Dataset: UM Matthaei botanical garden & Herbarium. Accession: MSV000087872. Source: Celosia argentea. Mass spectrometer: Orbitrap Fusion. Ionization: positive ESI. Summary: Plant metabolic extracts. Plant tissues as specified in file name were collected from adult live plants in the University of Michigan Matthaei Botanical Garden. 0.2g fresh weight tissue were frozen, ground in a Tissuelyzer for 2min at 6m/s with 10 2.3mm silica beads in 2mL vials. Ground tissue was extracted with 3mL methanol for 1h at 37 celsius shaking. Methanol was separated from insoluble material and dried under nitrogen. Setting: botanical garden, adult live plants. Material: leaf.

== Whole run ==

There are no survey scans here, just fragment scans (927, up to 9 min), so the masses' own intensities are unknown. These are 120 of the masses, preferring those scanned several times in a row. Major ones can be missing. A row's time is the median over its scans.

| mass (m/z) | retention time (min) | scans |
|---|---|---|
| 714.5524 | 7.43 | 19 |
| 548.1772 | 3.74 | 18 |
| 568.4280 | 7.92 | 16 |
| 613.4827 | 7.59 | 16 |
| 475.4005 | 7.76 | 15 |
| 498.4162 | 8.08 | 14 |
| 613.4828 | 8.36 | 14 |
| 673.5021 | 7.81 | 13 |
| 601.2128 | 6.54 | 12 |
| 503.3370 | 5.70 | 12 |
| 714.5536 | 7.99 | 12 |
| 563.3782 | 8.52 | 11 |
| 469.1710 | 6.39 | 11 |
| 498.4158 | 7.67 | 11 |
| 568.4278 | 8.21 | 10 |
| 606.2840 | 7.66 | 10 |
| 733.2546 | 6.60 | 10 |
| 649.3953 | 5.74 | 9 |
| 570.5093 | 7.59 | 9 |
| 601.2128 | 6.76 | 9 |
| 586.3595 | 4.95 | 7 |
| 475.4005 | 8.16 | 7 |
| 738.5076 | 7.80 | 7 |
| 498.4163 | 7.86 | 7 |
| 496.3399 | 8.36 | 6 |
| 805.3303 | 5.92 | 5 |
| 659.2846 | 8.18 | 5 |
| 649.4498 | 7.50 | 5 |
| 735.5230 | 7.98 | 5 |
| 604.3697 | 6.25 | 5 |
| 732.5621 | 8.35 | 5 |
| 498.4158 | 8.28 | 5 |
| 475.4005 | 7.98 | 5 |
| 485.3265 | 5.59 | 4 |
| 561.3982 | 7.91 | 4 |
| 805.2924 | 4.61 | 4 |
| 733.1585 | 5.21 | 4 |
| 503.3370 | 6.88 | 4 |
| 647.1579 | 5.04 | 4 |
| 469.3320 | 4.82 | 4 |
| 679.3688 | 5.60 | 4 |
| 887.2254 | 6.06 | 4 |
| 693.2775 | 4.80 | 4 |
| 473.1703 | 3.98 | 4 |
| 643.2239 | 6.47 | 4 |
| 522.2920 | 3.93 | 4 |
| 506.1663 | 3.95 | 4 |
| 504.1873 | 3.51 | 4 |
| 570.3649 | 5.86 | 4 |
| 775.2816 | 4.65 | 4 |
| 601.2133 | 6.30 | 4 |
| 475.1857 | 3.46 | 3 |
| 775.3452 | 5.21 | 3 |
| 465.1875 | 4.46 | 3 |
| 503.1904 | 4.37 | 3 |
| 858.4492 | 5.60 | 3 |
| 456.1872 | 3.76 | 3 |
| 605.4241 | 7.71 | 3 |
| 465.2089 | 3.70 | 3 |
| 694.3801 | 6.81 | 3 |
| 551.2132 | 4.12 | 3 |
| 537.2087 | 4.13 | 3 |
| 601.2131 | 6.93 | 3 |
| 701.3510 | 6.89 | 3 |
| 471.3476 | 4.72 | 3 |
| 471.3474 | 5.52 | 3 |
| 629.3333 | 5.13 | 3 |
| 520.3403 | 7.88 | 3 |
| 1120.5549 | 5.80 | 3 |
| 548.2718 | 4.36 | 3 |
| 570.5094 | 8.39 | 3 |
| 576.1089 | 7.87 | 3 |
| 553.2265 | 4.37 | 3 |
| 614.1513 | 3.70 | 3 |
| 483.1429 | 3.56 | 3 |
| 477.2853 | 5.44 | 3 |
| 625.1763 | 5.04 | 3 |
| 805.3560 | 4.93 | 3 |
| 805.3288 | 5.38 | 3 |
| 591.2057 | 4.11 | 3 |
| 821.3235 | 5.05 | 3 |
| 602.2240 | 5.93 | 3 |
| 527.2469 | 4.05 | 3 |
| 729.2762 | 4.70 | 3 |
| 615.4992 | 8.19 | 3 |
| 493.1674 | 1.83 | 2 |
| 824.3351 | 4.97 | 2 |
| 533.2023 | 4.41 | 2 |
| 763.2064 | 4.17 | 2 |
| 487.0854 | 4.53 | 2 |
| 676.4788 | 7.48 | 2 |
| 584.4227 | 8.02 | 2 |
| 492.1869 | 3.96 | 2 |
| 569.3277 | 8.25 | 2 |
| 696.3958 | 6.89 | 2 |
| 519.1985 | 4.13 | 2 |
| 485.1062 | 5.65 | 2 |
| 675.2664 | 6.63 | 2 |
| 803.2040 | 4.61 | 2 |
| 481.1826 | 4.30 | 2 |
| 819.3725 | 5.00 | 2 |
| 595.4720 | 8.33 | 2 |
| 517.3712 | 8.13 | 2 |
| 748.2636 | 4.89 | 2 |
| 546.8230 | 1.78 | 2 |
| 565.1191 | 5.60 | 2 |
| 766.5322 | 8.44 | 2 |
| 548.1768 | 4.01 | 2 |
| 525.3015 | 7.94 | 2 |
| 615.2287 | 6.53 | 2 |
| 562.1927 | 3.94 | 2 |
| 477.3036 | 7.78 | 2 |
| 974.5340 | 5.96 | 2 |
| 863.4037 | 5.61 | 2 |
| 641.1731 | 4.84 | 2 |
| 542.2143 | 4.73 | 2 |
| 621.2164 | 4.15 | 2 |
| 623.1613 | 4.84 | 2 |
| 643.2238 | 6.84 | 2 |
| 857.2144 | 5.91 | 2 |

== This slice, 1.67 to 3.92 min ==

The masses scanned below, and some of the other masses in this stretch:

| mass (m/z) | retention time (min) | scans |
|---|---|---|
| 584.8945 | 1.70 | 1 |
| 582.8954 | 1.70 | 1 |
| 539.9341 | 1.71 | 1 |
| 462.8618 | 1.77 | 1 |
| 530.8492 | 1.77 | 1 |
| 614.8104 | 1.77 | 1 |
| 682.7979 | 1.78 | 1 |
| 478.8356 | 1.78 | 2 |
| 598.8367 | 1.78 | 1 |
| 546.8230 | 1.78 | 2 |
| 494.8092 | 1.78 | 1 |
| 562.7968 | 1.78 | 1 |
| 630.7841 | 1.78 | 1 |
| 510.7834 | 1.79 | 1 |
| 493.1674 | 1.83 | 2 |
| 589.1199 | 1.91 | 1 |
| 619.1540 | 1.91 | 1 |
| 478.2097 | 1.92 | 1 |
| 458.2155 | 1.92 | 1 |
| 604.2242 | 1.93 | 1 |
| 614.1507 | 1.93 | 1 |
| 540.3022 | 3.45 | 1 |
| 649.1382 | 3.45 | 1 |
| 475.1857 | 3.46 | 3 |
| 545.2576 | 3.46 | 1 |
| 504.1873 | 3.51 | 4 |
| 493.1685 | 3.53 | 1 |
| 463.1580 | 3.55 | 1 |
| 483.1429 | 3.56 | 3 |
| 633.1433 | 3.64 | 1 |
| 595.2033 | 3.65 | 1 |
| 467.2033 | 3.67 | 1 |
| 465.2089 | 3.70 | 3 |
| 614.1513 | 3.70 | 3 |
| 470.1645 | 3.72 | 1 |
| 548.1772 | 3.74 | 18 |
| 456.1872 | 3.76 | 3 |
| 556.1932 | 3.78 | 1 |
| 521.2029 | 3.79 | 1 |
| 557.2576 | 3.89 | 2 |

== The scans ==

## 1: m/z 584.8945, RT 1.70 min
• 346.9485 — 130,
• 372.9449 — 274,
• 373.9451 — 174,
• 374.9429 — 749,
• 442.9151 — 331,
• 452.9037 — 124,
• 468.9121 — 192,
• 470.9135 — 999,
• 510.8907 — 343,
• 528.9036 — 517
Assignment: Reads as inorganic or metal-containing ion. Estimated probability 0.80.

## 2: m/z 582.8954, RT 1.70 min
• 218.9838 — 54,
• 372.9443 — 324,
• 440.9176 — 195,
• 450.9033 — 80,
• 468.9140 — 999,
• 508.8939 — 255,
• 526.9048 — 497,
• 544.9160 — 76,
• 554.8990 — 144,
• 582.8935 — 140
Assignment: Reads as inorganic or metal-containing ion. Estimated probability 0.80.

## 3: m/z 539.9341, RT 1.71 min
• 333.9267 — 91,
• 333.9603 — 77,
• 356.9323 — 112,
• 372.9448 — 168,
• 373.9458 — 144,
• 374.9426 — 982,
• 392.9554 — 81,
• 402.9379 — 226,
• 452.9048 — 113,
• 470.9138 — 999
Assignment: Reads as inorganic or metal-containing ion. Estimated probability 0.80.

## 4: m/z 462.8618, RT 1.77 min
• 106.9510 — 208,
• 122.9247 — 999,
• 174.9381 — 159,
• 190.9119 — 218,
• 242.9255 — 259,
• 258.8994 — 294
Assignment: Reads as inorganic or metal-containing ion. Estimated probability 0.80.

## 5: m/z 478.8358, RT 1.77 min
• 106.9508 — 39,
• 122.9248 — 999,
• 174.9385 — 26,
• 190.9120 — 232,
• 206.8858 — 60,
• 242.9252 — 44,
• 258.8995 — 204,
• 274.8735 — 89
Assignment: Reads as inorganic or metal-containing ion. Estimated probability 0.80.

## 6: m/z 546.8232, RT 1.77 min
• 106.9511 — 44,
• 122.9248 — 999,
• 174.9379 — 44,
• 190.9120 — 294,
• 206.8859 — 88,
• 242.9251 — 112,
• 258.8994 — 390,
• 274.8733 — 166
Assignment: Reads as inorganic or metal-containing ion. Estimated probability 0.80.

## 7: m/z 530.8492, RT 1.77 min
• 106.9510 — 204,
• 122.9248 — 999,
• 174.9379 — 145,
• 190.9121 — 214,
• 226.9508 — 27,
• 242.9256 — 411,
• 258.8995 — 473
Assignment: Reads as inorganic or metal-containing ion. Estimated probability 0.80.

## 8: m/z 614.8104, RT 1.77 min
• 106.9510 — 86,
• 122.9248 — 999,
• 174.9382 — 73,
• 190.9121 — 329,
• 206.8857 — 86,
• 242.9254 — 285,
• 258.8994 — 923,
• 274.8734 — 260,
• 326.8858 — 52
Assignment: Reads as inorganic or metal-containing ion. Estimated probability 0.80.

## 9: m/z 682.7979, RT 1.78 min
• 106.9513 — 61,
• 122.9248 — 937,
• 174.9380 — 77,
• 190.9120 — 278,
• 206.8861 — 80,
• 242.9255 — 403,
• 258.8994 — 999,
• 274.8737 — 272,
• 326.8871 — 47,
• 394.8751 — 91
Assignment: Reads as inorganic or metal-containing ion. Estimated probability 0.80.

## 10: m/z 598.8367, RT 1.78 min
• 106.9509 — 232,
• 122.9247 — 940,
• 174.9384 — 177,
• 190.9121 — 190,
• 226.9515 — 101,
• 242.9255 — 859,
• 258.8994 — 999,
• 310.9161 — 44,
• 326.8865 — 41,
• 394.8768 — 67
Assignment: Reads as inorganic or metal-containing ion. Estimated probability 0.80.

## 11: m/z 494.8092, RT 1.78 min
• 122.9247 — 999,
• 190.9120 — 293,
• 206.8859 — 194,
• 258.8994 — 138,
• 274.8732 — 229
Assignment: Reads as inorganic or metal-containing ion. Estimated probability 0.80.

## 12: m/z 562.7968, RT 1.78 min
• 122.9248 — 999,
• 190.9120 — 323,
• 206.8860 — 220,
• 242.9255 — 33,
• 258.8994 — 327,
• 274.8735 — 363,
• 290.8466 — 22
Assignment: Reads as inorganic or metal-containing ion. Estimated probability 0.80.

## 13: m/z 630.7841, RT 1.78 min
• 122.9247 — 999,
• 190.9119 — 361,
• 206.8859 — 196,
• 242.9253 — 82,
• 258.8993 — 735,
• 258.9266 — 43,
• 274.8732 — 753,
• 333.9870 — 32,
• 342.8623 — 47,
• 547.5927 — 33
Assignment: Reads as inorganic or metal-containing ion. Estimated probability 0.80.

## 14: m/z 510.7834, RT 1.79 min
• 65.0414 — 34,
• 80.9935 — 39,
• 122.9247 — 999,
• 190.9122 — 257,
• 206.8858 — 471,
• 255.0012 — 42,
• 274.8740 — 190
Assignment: Reads as inorganic or metal-containing ion. Estimated probability 0.80.

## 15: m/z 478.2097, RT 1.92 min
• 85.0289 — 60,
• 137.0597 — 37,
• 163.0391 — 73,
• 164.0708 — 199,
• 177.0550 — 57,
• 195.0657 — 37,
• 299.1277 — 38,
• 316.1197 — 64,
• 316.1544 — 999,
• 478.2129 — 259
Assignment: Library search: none. Candidate ion formulas, none certain: C21H36NO9S+ 0.26. Low-mass fragments fit 85.0289 C4H5O2+.

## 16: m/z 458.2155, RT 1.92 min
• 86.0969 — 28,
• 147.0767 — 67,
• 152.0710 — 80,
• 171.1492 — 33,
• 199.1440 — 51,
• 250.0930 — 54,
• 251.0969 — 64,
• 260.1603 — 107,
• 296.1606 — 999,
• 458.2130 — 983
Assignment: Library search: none. Formula: undetermined. Low-mass fragments fit 152.0710 C8H10NO2+, 147.0767 C5H11N2O3+.

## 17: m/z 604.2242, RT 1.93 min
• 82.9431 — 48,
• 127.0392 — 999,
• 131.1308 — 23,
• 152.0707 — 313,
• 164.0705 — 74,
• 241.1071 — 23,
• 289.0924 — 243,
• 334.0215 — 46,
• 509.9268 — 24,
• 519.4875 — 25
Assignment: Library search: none. Candidate ion formulas, none certain: C26H38NO15+ 0.87. If right, neutral C26H34O15, [M+NH4]+. If C26H38NO15+: peaks explained: 289.0924 C12H17O8+, 164.0705 C9H10NO2+, 152.0707 C8H10NO2+, 127.0392 C6H7O3+.

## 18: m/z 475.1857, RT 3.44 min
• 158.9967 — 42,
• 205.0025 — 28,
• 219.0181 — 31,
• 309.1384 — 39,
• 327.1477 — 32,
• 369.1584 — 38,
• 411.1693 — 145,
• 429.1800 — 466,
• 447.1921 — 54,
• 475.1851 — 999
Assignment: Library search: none. Formula: undetermined. Mass differences fit CO to 447.1921, CH2O2 to 429.1800, CH2O2 + H2O to 411.1693.

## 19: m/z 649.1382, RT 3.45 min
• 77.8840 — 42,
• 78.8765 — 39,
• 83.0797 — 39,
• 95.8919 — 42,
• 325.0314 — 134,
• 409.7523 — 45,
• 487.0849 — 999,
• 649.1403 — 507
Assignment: Likely formula C27H30O17 ([M+Na]+, ion C27H30NaO17+). Estimated probability 0.82. Likely class: Flavonoids.
Ranked candidates for C27H30O17 [M+Na]+:
  q-Gal-glu, O=c1c(OC2OC(CO)C(O)C(O)C2O)c(-c2ccc(O)c(O)c2)oc2cc(OC3OC(CO)C(O)C(O)C3O)cc(O)c12 0.22
  Quercetin-3,4'-O-di-beta-glucoside, O=c1c(OC2OC(CO)C(O)C(O)C2O)c(-c2ccc(OC3OC(CO)C(O)C(O)C3O)c(O)c2)oc2cc(O)cc(O)c12 0.10
  Quercetin 7,4'-diglucoside, O=c1c(O)c(-c2ccc(OC3OC(CO)C(O)C(O)C3O)c(O)c2)oc2cc(OC3OC(CO)C(O)C(O)C3O)cc(O)c12 0.07
  O=c1c(O)c(-c2ccc(OC3OC(CO)C(O)C(O)C3O)c(O)c2)oc2cc(O)cc(OC3OC(CO)C(O)C(O)C3O)c12 0.04
  other 0.57
Peak assignments:
  325.0314 = C15H10NaO7+
  487.0849 = C21H20NaO12+ (C6H10O5 lost)
  649.1403 = C27H30NaO17+ precursor

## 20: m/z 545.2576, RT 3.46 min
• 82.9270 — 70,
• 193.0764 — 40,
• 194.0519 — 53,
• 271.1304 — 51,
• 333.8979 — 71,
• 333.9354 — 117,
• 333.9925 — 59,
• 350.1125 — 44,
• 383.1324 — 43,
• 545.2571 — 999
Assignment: The ion is C24H42NaO12+. Another ion of the same compound would help confirm this.

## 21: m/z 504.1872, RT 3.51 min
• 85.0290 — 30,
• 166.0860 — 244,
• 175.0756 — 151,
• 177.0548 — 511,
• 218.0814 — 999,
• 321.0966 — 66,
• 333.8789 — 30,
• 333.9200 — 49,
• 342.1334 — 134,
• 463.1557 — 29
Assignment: The ion is C25H30NO10+. Estimated probability 0.96.
Peak assignments:
  166.0860 = C9H12NO2+
  175.0756 = C11H11O2+
  177.0548 = C10H9O3+
  218.0814 = C12H12NO3+
  321.0966 = C16H17O7+ (C9H13NO3 lost)
  342.1334 = C19H20NO5+ (C6H10O5 lost)

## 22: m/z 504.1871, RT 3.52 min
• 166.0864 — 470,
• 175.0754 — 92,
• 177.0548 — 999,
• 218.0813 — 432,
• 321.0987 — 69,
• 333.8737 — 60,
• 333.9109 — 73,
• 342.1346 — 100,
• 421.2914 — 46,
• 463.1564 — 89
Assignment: The ion is C25H30NO10+. Estimated probability 0.96.
Peak assignments:
  166.0864 = C9H12NO2+
  175.0754 = C11H11O2+
  177.0548 = C10H9O3+
  218.0813 = C12H12NO3+
  321.0987 = C16H17O7+ (C9H13NO3 lost)
  342.1346 = C19H20NO5+ (C6H10O5 lost)

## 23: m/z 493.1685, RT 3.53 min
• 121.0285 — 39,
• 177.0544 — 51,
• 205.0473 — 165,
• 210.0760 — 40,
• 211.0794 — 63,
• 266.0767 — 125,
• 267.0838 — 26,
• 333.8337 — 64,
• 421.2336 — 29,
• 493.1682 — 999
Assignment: Likely formula C22H30O11 ([M+Na]+, ion C22H30NaO11+). This scan alone may not settle the call. Estimated probability 0.81.
Ranked candidates for C22H30O11 [M+Na]+:
  COc1cc(C(O)C(CO)Oc2c(OC)cc(C(O)C(O)CO)cc2OC)cc(OC)c1O (in silico) 0.11
  other 0.89
Peak assignments:
  121.0285 = C7H5O2+
  177.0544 = C10H9O3+
  205.0473 = C9H10NaO4+
  266.0767 = C11H15NaO6+•
  267.0838 = C11H16NaO6+
  493.1682 = C22H30NaO11+ precursor

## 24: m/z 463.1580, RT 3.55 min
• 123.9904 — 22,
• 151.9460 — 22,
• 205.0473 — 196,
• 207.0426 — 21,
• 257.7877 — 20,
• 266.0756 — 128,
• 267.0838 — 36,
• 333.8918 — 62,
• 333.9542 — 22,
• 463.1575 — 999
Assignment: Tentatively COc1cc(C(O)C(CO)Oc2c(OC)cc(C(O)C(O)CO)cc2OC)ccc1O (C21H28O10, [M+Na]+). This scan alone may not settle the call. Estimated probability 0.58.
Ranked candidates for C21H28O10 [M+Na]+:
  COc1cc(C(O)C(CO)Oc2c(OC)cc(C(O)C(O)CO)cc2OC)ccc1O 0.58
  other 0.42
Peak assignments:
  205.0473 = C9H10NaO4+
  207.0426 = C12H8NaO2+
  266.0756 = C11H15NaO6+•
  267.0838 = C11H16NaO6+ (C10H12O4 lost)
  463.1575 = C21H28NaO10+ precursor

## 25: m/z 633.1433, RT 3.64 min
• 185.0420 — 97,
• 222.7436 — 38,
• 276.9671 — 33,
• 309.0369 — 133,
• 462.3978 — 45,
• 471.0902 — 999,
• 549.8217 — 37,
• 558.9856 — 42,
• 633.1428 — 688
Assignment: [M+Na]+ of C27H30O16; probably kaempferol 3,7-di-O-glucoside, O=c1c(OC2OC(CO)C(O)C(O)C2O)c(-c2ccc(O)cc2)oc2cc(OC3OC(CO)C(O)C(O)C3O)cc(O)c12 or a near isomer. Estimated probability 0.76. Likely class: Flavonoids.
Ranked candidates for C27H30O16 [M+Na]+:
  kaempferol 3,7-di-O-glucoside, O=c1c(OC2OC(CO)C(O)C(O)C2O)c(-c2ccc(O)cc2)oc2cc(OC3OC(CO)C(O)C(O)C3O)cc(O)c12 0.16
  Cyanidin-3,5-di-O-glucoside, [O-]c1cc(-c2[o+]c3cc(O)cc(OC4OC(CO)C(O)C(O)C4O)c3cc2OC2OC(CO)C(O)C(O)C2O)ccc1O 0.10
  other 0.74
Peak assignments:
  185.0420 = C6H10NaO5+
  309.0369 = C15H10NaO6+
  471.0902 = C21H20NaO11+ (C6H10O5 lost)
  633.1428 = C27H30NaO16+ precursor

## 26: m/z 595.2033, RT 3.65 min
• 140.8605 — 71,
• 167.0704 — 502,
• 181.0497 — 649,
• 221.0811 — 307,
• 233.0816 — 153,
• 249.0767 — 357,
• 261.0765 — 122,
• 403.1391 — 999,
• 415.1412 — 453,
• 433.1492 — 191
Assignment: The ion is C28H35O14+. Estimated probability 1.00. Likely class: Lignan glycosides.
Peak assignments:
  167.0704 = C9H11O3+
  181.0497 = C9H9O4+
  221.0811 = C12H13O4+
  233.0816 = C13H13O4+
  249.0767 = C13H13O5+
  261.0765 = C14H13O5+
  403.1391 = C21H23O8+ (C7H12O6 lost)
  415.1412 = C22H23O8+ (C6H12O6 lost)
  433.1492 = C22H25O9+ (C6H10O5 lost)

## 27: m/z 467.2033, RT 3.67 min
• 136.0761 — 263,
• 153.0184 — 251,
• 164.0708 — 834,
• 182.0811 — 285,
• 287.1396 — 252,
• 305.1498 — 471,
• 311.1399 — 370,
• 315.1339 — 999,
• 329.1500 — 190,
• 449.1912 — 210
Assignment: Likely formula C22H30N2O9 ([M+H]+, ion C22H31N2O9+). This scan alone may not settle the call. Estimated probability 0.72.
Peak assignments:
  136.0761 = C8H10NO+
  153.0184 = C7H5O4+
  164.0708 = C9H10NO2+
  182.0811 = C9H12NO3+
  287.1396 = C16H19N2O3+ (C6H12O6 lost)
  305.1498 = C16H21N2O4+ (C6H10O5 lost)
  315.1339 = C17H19N2O4+ (C5H12O5 lost)
  329.1500 = C18H21N2O4+ (C4H10O5 lost)
  449.1912 = C22H29N2O8+ (H2O lost)

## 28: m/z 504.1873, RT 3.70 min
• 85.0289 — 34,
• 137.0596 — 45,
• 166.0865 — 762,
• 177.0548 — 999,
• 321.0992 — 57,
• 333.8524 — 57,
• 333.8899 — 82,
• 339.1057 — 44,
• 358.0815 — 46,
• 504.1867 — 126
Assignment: The ion is C25H30NO10+. Estimated probability 0.99.
Peak assignments:
  137.0596 = C8H9O2+
  166.0865 = C9H12NO2+
  177.0548 = C10H9O3+
  504.1867 = C25H30NO10+ precursor

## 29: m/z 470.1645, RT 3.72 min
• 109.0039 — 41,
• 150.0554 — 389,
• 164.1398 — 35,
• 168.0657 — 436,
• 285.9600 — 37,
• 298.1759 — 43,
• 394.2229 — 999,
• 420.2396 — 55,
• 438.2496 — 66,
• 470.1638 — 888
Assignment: Best ion formula, uncertain: C21H28NO11+. This scan alone may not settle the call.

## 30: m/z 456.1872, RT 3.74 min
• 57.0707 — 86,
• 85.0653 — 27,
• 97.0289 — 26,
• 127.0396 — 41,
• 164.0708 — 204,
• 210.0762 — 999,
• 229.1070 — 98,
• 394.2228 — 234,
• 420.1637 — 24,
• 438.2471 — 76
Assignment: Best ion formula, uncertain: C21H30NO10+. This scan alone may not settle the call. Estimated probability 0.79.
Peak assignments:
  57.0707 = C4H9+
  127.0396 = C6H7O3+
  164.0708 = C9H10NO2+
  210.0762 = C10H12NO4+
  229.1070 = C11H17O5+

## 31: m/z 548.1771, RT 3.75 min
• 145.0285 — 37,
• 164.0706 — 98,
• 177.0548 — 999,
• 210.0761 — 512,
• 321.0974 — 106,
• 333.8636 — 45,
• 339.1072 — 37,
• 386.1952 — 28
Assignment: [M+H]+ of C26H29NO12; a weak lead is COC(=O)C1Cc2cc(O)c(OC3OC(CO)C(O)C(O)C3O)cc2N1C(=O)C=Cc1ccc(O)c(OC)c1 or something close to it. Estimated probability 0.51. Likely class: Organooxygen compounds.
Peak assignments:
  164.0706 = C9H10NO2+
  177.0548 = C10H9O3+
  210.0761 = C10H12NO4+
  321.0974 = C16H17O7+

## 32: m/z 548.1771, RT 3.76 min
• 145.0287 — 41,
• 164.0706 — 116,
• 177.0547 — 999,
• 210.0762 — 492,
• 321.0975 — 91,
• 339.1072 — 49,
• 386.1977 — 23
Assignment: [M+H]+ of C26H29NO12; a weak lead is COC(=O)C1Cc2cc(O)c(OC3OC(CO)C(O)C(O)C3O)cc2N1C(=O)C=Cc1ccc(O)c(OC)c1 or something close to it. Estimated probability 0.51. Likely class: Organooxygen compounds.
Peak assignments:
  145.0287 = C9H5O2+
  164.0706 = C9H10NO2+
  177.0547 = C10H9O3+
  210.0762 = C10H12NO4+
  321.0975 = C16H17O7+
  339.1072 = C16H19O8+

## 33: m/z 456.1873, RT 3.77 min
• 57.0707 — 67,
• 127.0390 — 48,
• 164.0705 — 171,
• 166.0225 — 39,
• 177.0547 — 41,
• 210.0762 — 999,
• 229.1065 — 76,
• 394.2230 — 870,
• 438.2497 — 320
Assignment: Best ion formula, uncertain: C21H30NO10+. This scan alone may not settle the call.

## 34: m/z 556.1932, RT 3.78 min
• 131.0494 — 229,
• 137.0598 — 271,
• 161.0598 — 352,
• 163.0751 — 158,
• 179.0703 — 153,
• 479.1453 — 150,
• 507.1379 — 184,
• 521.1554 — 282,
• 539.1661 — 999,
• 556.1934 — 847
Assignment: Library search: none. Candidate ion formulas, none certain: C27H30N3O10+ 0.69; C28H34N3O5S2+ 0.11. If C27H30N3O10+: fragments: 539.1661 C27H27N2O10+, 521.1554 C27H25N2O9+, 479.1453 C25H23N2O8+, 179.0703 C10H11O3+, 163.0751 C10H11O2+, 161.0598 C10H9O2+, 137.0598 C8H9O2+, 131.0494 C9H7O+. Mass differences fit NH3 to 539.1661, H2O + NH3 to 521.1554.

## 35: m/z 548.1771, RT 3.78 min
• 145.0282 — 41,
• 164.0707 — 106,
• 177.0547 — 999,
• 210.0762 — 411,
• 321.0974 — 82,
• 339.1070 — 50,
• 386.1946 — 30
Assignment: [M+H]+ of C26H29NO12; a weak lead is COC(=O)C1Cc2cc(O)c(OC3OC(CO)C(O)C(O)C3O)cc2N1C(=O)C=Cc1ccc(O)c(OC)c1 or something close to it. Estimated probability 0.51. Likely class: Organooxygen compounds.
Peak assignments:
  145.0282 = C9H5O2+
  164.0707 = C9H10NO2+
  177.0547 = C10H9O3+
  210.0762 = C10H12NO4+
  321.0974 = C16H17O7+
  339.1070 = C16H19O8+

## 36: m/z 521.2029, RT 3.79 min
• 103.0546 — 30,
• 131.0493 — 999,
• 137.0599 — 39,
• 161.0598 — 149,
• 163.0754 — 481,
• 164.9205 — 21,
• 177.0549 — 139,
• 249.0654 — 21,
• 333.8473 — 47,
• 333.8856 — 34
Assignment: The ion is C26H33O11+. Estimated probability 1.00.
Peak assignments:
  131.0493 = C9H7O+
  161.0598 = C10H9O2+
  163.0754 = C10H11O2+
  177.0549 = C10H9O3+

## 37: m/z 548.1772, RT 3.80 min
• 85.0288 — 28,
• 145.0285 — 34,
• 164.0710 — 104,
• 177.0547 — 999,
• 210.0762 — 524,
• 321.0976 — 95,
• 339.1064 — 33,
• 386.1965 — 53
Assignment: [M+H]+ of C26H29NO12; a weak lead is COC(=O)C1Cc2cc(O)c(OC3OC(CO)C(O)C(O)C3O)cc2N1C(=O)C=Cc1ccc(O)c(OC)c1 or something close to it. Estimated probability 0.51. Likely class: Organooxygen compounds.
Peak assignments:
  164.0710 = C9H10NO2+
  177.0547 = C10H9O3+
  210.0762 = C10H12NO4+
  321.0976 = C16H17O7+
  386.1965 = C22H28NO5+ (C4H2O7 lost)

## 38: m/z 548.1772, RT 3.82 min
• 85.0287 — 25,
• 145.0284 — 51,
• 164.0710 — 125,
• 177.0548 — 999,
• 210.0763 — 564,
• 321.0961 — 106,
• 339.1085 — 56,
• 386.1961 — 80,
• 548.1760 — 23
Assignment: [M+H]+ of C26H29NO12; a weak lead is COC(=O)C1Cc2cc(O)c(OC3OC(CO)C(O)C(O)C3O)cc2N1C(=O)C=Cc1ccc(O)c(OC)c1 or something close to it. Estimated probability 0.51. Likely class: Organooxygen compounds.
Peak assignments:
  145.0284 = C9H5O2+
  164.0710 = C9H10NO2+
  177.0548 = C10H9O3+
  210.0763 = C10H12NO4+
  321.0961 = C16H17O7+
  339.1085 = C16H19O8+
  386.1961 = C22H28NO5+ (C4H2O7 lost)
  548.1760 = C26H30NO12+ precursor

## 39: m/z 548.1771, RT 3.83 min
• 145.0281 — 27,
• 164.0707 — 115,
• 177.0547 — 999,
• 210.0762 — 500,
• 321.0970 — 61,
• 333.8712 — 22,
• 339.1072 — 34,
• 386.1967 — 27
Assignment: [M+H]+ of C26H29NO12; a weak lead is COC(=O)C1Cc2cc(O)c(OC3OC(CO)C(O)C(O)C3O)cc2N1C(=O)C=Cc1ccc(O)c(OC)c1 or something close to it. Estimated probability 0.51. Likely class: Organooxygen compounds.
Peak assignments:
  164.0707 = C9H10NO2+
  177.0547 = C10H9O3+
  210.0762 = C10H12NO4+
  321.0970 = C16H17O7+

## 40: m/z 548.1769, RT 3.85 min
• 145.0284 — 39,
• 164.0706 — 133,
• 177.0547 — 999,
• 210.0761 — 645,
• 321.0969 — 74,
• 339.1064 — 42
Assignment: [M+H]+ of C26H29NO12; a weak lead is COC(=O)C1Cc2cc(O)c(OC3OC(CO)C(O)C(O)C3O)cc2N1C(=O)C=Cc1ccc(O)c(OC)c1 or something close to it. Estimated probability 0.51. Likely class: Organooxygen compounds.
Peak assignments:
  164.0706 = C9H10NO2+
  177.0547 = C10H9O3+
  210.0761 = C10H12NO4+
  321.0969 = C16H17O7+
  339.1064 = C16H19O8+

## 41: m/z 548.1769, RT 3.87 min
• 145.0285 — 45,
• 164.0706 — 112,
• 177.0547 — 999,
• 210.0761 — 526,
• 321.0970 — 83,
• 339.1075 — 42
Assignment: [M+H]+ of C26H29NO12; a weak lead is COC(=O)C1Cc2cc(O)c(OC3OC(CO)C(O)C(O)C3O)cc2N1C(=O)C=Cc1ccc(O)c(OC)c1 or something close to it. Estimated probability 0.51. Likely class: Organooxygen compounds.
Peak assignments:
  145.0285 = C9H5O2+
  164.0706 = C9H10NO2+
  177.0547 = C10H9O3+
  210.0761 = C10H12NO4+
  321.0970 = C16H17O7+
  339.1075 = C16H19O8+

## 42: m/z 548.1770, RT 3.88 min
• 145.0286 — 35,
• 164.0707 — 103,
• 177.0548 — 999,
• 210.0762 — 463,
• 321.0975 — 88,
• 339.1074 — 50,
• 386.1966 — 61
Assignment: [M+H]+ of C26H29NO12; a weak lead is COC(=O)C1Cc2cc(O)c(OC3OC(CO)C(O)C(O)C3O)cc2N1C(=O)C=Cc1ccc(O)c(OC)c1 or something close to it. Estimated probability 0.51. Likely class: Organooxygen compounds.
Peak assignments:
  164.0707 = C9H10NO2+
  177.0548 = C10H9O3+
  210.0762 = C10H12NO4+
  321.0975 = C16H17O7+
  339.1074 = C16H19O8+
  386.1966 = C22H28NO5+ (C4H2O7 lost)

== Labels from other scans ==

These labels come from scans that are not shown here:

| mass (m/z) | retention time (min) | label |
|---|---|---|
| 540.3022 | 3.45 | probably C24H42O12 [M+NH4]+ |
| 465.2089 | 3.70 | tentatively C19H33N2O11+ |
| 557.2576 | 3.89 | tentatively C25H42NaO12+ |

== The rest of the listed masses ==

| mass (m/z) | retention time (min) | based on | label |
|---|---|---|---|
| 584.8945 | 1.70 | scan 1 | probably an inorganic or metal-containing ion |
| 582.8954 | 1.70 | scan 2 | probably an inorganic or metal-containing ion |
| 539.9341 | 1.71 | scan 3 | probably an inorganic or metal-containing ion |
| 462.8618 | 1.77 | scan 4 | probably an inorganic or metal-containing ion |
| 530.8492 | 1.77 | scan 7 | probably an inorganic or metal-containing ion |
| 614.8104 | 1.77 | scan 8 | probably an inorganic or metal-containing ion |
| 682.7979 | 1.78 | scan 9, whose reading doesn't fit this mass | unknown |
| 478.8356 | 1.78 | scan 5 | probably an inorganic or metal-containing ion |
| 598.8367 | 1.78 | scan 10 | probably an inorganic or metal-containing ion |
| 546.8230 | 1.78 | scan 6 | probably an inorganic or metal-containing ion |
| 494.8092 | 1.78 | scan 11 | probably an inorganic or metal-containing ion |
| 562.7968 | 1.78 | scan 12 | probably an inorganic or metal-containing ion |
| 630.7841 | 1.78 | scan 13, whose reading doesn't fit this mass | unknown |
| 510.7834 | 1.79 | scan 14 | probably an inorganic or metal-containing ion |
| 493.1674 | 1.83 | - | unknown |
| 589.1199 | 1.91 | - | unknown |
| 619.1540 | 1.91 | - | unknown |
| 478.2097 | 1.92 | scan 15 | unknown |
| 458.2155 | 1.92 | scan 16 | unknown |
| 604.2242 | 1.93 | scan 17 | unknown |
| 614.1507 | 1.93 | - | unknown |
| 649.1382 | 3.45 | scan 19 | probably C27H30O17 [M+Na]+ |
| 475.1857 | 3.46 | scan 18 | unknown |
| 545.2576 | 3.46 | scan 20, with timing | probably [M+Na]+ of the molecule that gives 540.3022 (C24H42O12) |
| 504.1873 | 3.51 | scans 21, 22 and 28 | C25H30NO10+ |
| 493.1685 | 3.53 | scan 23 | probably C22H30O11 [M+Na]+ |
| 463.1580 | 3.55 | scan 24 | tentatively COc1cc(C(O)C(CO)Oc2c(OC)cc(C(O)C(O)CO)cc2OC)ccc1O, C21H28O10 [M+Na]+ |
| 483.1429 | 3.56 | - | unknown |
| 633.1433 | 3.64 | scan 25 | likely kaempferol 3,7-di-O-glucoside or an isomer, C27H30O16 [M+Na]+ |
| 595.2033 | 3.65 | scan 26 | C28H35O14+ |
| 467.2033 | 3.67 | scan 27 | probably C22H30N2O9 [M+H]+ |
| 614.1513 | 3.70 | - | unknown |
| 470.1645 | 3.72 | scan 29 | tentatively C21H28NO11+ |
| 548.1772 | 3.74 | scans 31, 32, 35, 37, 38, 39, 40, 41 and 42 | tentatively COC(=O)C1Cc2cc(O)c(OC3OC(CO)C(O)C(O)C3O)cc2N1C(=O)C=Cc1ccc(O)c(OC)c1 or an isomer, C26H29NO12 [M+H]+ |
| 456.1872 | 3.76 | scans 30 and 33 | tentatively C21H30NO10+ |
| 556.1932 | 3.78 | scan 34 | unknown |
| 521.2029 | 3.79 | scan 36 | C26H33O11+ |

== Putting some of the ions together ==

- At 3.45 min, 2 masses probably come from one molecule, C24H42O12: 540.3022 [M+NH4]+ and 545.2576 [M+Na]+.